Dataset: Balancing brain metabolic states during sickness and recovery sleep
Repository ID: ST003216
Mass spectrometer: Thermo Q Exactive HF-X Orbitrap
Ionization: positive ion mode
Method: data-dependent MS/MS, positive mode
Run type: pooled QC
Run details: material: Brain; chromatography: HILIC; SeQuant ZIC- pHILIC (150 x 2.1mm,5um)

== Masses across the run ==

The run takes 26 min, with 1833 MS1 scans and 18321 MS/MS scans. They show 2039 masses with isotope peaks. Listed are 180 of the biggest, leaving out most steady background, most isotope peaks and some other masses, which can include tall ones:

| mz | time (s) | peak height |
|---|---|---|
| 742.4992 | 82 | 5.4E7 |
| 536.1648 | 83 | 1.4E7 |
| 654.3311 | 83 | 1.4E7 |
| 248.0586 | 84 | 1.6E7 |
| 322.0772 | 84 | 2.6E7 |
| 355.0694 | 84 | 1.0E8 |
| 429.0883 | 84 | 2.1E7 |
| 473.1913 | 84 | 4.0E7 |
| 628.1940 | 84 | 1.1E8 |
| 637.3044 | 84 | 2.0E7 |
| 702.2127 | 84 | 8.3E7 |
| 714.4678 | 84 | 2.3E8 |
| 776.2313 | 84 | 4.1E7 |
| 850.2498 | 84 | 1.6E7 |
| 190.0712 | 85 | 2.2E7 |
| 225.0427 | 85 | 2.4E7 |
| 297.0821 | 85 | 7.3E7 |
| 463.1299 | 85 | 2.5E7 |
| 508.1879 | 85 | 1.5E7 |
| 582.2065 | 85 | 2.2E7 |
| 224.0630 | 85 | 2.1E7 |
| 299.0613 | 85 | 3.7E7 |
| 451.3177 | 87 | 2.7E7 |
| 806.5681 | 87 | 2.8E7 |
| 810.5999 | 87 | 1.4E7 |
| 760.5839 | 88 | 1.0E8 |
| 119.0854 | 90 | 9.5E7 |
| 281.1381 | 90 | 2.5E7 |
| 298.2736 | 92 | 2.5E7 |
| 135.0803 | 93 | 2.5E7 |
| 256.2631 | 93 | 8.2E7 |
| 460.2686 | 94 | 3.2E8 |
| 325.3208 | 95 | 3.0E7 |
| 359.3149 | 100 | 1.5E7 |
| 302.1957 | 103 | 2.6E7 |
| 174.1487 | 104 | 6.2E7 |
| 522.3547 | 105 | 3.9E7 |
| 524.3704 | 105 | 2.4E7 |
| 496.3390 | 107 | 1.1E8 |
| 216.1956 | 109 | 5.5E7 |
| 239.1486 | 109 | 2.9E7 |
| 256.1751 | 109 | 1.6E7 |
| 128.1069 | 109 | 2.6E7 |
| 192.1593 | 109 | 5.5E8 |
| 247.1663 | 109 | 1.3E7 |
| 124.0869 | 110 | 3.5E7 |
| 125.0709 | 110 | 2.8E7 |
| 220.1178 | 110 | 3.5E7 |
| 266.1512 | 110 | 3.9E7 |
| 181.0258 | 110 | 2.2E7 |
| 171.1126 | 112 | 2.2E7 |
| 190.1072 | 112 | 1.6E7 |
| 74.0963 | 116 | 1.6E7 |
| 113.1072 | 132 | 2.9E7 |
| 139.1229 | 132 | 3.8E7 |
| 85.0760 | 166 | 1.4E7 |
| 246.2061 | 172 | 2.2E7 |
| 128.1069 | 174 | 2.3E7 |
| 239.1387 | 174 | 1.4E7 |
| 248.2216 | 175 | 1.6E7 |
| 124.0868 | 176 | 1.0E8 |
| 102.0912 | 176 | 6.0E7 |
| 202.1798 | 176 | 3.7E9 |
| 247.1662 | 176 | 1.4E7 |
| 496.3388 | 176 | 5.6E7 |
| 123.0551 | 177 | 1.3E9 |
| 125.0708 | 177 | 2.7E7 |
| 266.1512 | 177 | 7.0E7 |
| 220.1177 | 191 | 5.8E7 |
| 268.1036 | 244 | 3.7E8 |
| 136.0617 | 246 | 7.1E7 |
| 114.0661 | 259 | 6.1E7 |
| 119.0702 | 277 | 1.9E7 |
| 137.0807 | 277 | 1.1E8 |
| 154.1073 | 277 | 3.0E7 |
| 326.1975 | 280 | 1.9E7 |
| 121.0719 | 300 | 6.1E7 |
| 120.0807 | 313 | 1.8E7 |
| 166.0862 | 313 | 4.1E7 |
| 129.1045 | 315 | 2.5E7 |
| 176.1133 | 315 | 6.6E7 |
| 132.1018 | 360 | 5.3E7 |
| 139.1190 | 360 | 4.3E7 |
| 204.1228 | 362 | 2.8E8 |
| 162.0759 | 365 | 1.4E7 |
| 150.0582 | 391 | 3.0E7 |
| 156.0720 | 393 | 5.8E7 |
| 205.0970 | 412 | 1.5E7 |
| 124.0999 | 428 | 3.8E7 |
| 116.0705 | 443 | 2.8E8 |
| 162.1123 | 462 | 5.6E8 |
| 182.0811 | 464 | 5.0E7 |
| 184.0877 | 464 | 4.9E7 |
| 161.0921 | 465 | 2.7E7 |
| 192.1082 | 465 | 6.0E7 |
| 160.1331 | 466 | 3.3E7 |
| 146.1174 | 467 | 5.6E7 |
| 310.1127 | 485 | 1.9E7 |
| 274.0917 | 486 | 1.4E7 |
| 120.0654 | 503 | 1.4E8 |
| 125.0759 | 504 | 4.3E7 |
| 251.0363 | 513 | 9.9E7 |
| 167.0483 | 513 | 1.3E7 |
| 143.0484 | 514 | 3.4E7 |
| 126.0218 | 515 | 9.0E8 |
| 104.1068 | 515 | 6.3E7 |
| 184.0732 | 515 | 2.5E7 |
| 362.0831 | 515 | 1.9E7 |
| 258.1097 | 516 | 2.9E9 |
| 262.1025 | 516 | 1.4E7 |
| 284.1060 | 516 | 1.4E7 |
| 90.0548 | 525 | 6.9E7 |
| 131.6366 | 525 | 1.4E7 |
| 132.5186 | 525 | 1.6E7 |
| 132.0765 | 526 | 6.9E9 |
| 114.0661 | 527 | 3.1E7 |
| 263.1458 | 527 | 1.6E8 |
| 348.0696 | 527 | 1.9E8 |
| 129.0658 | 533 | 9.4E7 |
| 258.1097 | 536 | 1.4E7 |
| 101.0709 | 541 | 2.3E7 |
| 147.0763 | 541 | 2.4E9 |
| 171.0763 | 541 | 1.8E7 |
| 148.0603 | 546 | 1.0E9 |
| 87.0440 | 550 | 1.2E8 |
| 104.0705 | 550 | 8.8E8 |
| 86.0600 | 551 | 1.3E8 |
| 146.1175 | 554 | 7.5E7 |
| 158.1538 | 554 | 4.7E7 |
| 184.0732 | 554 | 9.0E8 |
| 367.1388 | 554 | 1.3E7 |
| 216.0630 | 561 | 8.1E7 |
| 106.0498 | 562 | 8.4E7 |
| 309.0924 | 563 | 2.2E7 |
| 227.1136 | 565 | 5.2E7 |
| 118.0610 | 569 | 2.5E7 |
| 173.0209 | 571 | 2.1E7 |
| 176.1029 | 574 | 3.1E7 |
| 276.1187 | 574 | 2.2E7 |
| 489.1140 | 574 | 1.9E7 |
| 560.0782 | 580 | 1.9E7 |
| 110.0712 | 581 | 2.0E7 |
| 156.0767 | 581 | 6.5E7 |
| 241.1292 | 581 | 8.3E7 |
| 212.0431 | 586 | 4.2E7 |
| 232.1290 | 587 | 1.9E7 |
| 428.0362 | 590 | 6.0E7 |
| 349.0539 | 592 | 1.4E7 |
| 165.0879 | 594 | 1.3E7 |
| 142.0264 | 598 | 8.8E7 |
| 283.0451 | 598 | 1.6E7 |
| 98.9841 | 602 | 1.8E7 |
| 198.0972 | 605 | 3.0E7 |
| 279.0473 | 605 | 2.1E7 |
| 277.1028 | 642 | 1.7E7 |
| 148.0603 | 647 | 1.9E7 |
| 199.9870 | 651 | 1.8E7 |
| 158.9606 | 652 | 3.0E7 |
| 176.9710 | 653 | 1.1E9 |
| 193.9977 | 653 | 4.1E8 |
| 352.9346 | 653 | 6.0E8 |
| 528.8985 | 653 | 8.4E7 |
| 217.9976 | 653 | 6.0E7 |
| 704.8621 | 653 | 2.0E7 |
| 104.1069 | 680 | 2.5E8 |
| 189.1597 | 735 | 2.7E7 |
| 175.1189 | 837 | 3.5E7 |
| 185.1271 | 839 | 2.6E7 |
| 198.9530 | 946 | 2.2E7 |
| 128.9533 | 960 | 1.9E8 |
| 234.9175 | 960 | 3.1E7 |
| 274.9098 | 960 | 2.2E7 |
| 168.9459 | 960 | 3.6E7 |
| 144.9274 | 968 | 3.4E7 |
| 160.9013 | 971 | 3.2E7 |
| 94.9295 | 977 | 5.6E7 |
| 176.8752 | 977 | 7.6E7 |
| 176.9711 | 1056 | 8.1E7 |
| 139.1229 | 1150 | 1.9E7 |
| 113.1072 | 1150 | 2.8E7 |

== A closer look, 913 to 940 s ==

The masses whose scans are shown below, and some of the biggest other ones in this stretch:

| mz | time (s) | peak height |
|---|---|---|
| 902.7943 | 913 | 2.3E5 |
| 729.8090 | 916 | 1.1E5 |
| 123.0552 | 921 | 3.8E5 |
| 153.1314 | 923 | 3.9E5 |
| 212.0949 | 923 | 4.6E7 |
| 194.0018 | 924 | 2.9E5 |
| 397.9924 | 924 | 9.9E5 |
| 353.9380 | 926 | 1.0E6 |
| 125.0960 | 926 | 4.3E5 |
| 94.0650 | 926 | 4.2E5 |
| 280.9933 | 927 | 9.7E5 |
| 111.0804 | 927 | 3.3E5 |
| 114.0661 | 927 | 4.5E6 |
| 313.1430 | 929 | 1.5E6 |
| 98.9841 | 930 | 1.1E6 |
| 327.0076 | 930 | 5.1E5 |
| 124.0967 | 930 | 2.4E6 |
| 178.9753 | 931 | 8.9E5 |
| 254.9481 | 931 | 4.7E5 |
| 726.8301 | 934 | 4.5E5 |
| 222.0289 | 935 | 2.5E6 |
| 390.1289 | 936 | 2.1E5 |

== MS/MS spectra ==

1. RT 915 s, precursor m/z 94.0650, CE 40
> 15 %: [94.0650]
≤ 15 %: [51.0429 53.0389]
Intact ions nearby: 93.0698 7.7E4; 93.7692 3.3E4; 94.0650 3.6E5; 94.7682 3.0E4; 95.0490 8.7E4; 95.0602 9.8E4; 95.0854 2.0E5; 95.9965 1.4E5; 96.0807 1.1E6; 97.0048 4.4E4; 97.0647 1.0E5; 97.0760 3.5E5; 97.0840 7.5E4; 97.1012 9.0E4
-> Composition C6H8N+; not identified further. Possibly formed in the source.

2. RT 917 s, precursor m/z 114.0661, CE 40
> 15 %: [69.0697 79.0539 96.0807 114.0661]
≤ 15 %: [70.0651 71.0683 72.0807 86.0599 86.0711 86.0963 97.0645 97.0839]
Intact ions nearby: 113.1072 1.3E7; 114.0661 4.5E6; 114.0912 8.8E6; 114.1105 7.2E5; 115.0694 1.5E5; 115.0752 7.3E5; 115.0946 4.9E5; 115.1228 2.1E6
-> Composition C4H8N3O+; not identified further. This scan alone may not settle the call. The spectrum may be mixed.

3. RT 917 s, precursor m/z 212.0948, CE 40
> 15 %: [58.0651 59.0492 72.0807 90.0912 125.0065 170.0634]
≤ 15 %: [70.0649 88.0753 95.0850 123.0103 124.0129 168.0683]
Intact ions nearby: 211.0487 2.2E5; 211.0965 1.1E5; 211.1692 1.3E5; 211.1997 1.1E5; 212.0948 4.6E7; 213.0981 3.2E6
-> Ion C7H18NO4S+, likely [M+H]+ of C7H17NO4S; structure open.
Ranked candidates for C7H17NO4S [M+H]+:
C[N+](C)(CCO)CCCS(=O)(=O)[O-] 34%
CCN(CCO)CCCS(=O)(=O)O (in silico) 4%
other 62%
Peak formulas, by exact mass:
58.0651: C3H8N+
59.0492: C3H7O+
70.0649: C4H8N+
72.0807: C4H10N+
88.0753: C4H10NO+
90.0912: C4H12NO+
123.0103: C3H7O3S+ (loss of C4H11NO)
168.0683: C5H14NO3S+ (loss of C2H4O)

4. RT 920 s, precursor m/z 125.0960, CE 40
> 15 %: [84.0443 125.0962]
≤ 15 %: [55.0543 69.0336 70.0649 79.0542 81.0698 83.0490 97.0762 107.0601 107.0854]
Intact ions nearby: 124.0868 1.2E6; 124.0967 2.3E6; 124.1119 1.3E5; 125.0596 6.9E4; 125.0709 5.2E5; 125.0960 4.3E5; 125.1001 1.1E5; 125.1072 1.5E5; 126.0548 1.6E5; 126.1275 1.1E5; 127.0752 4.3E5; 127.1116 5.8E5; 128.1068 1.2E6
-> Ion formula probably C8H13O+. The spectrum may be mixed.

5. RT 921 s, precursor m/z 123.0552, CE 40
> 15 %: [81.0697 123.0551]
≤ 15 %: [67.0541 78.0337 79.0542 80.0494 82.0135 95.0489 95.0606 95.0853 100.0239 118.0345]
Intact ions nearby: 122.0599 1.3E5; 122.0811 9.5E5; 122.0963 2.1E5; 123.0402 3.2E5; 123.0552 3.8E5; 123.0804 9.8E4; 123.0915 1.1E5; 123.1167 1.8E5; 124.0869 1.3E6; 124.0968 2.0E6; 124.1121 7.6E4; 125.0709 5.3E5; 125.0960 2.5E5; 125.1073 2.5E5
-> Ion C6H7N2O+, likely [M+H]+ of C6H6N2O; structure open. The spectrum may be mixed.

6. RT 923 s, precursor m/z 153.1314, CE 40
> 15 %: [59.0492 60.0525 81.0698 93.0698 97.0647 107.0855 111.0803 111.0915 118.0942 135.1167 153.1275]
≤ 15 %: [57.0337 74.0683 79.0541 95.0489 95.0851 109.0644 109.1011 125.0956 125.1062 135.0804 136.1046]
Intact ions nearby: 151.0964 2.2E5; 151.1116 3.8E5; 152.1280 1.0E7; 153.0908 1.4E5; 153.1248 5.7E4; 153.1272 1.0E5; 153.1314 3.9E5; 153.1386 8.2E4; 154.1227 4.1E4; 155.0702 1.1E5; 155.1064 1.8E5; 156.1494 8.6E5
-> Composition C6H18NO3+; not identified further. The selected precursor is its M+1 isotope peak.

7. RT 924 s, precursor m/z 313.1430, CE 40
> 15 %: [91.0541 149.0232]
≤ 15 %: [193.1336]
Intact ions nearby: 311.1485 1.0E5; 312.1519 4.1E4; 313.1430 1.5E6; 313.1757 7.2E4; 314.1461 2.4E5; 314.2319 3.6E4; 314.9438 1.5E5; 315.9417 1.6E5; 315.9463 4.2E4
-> Likely Benzyl butyl phthalate, CCCCOC(=O)c1ccccc1C(=O)OCc1ccccc1 or a close isomer (C19H20O4, [M+H]+).
Peak formulas, by exact mass:
91.0541: C7H7+
149.0232: C8H5O3+

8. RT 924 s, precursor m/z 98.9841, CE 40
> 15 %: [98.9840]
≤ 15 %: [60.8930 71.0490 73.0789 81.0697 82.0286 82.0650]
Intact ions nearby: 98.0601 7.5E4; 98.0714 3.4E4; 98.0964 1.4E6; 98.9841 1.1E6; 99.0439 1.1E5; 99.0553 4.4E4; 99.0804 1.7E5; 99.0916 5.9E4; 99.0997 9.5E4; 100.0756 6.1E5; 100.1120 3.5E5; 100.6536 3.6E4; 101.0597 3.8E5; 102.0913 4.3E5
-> Ion formula probably H4O4P+. Possibly formed in the source.

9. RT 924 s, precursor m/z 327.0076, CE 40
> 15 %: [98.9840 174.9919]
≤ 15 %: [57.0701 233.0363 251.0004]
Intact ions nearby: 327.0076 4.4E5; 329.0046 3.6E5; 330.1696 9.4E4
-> Ion formula probably C9H19Cl3O4P+.

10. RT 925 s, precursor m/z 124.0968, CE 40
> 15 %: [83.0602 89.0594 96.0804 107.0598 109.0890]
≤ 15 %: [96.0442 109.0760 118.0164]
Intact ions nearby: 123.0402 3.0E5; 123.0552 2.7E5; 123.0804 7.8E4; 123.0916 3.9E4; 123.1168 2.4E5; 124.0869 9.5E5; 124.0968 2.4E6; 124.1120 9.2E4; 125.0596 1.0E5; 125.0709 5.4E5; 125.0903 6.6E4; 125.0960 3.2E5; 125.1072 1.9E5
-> Mass differences fit H2O + NH3 to 89.0594.

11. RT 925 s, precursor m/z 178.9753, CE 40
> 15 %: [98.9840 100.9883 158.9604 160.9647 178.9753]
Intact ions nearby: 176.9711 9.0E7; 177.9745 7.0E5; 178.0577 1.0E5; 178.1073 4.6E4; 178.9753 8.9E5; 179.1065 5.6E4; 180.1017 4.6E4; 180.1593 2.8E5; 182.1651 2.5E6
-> Reads as inorganic or metal-containing ion.

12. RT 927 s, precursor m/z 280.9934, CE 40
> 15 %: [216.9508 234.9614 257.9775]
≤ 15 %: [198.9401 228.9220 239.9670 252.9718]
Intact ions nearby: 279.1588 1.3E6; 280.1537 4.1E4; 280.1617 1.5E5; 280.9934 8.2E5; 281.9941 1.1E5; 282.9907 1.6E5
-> Reads as inorganic or metal-containing ion.

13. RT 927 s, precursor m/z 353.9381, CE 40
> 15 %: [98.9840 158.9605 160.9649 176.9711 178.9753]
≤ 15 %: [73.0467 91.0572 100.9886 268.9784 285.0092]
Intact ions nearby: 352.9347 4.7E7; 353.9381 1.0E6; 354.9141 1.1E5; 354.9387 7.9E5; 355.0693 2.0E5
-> Reads as inorganic or metal-containing ion.

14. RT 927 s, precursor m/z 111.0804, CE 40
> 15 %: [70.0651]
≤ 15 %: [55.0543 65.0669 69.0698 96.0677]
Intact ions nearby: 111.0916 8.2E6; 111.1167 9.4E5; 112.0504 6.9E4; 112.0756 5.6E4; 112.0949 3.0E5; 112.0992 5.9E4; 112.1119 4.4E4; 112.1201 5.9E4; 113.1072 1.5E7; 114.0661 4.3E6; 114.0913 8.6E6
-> Low-mass fragments fit 70.0651 C4H8N+, 69.0698 C5H9+. Commonly read as 70.0651 (proline immonium), though other structures fit. The spectrum may be mixed.

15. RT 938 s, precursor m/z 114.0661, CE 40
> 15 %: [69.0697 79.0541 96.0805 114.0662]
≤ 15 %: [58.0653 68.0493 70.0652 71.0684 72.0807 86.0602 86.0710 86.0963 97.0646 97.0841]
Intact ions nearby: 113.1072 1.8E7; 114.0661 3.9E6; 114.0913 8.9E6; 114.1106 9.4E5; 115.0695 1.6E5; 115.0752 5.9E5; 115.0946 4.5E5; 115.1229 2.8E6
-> Composition C4H8N3O+; not identified further. This scan alone may not settle the call. The spectrum may be mixed.

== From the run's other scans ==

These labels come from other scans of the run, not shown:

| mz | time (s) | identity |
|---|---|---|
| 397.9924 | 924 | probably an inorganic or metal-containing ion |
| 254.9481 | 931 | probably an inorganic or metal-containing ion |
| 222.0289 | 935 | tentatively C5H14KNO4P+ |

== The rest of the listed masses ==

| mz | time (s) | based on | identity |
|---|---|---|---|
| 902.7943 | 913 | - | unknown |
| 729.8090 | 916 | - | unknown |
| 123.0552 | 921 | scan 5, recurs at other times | probably C6H6N2O [M+H]+ (the spectrum may be mixed) (perhaps background, or a peak's tail) |
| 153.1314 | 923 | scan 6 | perhaps an isotope peak of C6H18NO3+ |
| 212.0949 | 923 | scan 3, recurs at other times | probably C7H17NO4S [M+H]+ (perhaps background, or a peak's tail) |
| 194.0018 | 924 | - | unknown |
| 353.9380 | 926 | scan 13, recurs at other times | probably an inorganic or metal-containing ion (perhaps background, or a peak's tail) |
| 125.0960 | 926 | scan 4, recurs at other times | tentatively C8H13O+ (the spectrum may be mixed) (perhaps background, or a peak's tail) |
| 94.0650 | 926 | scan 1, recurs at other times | probably C6H8N+ (perhaps background, or a peak's tail) |
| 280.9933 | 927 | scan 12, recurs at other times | probably an inorganic or metal-containing ion (perhaps background, or a peak's tail) |
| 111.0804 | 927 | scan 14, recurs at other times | unknown (perhaps background, or a peak's tail) |
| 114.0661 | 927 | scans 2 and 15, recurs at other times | probably C4H8N3O+ (the spectrum may be mixed) (perhaps background, or a peak's tail) |
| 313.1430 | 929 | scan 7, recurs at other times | likely Benzyl butyl phthalate or an isomer, C19H20O4 [M+H]+, usually a lab contaminant (perhaps background, or a peak's tail) |
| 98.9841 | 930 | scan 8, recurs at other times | tentatively H4O4P+ (perhaps background, or a peak's tail) |
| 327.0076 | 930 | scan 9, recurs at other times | tentatively C9H19Cl3O4P+ (perhaps background, or a peak's tail) |
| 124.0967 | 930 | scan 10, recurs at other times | unknown (perhaps background, or a peak's tail) |
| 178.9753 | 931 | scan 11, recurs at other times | probably an inorganic or metal-containing ion (perhaps background, or a peak's tail) |
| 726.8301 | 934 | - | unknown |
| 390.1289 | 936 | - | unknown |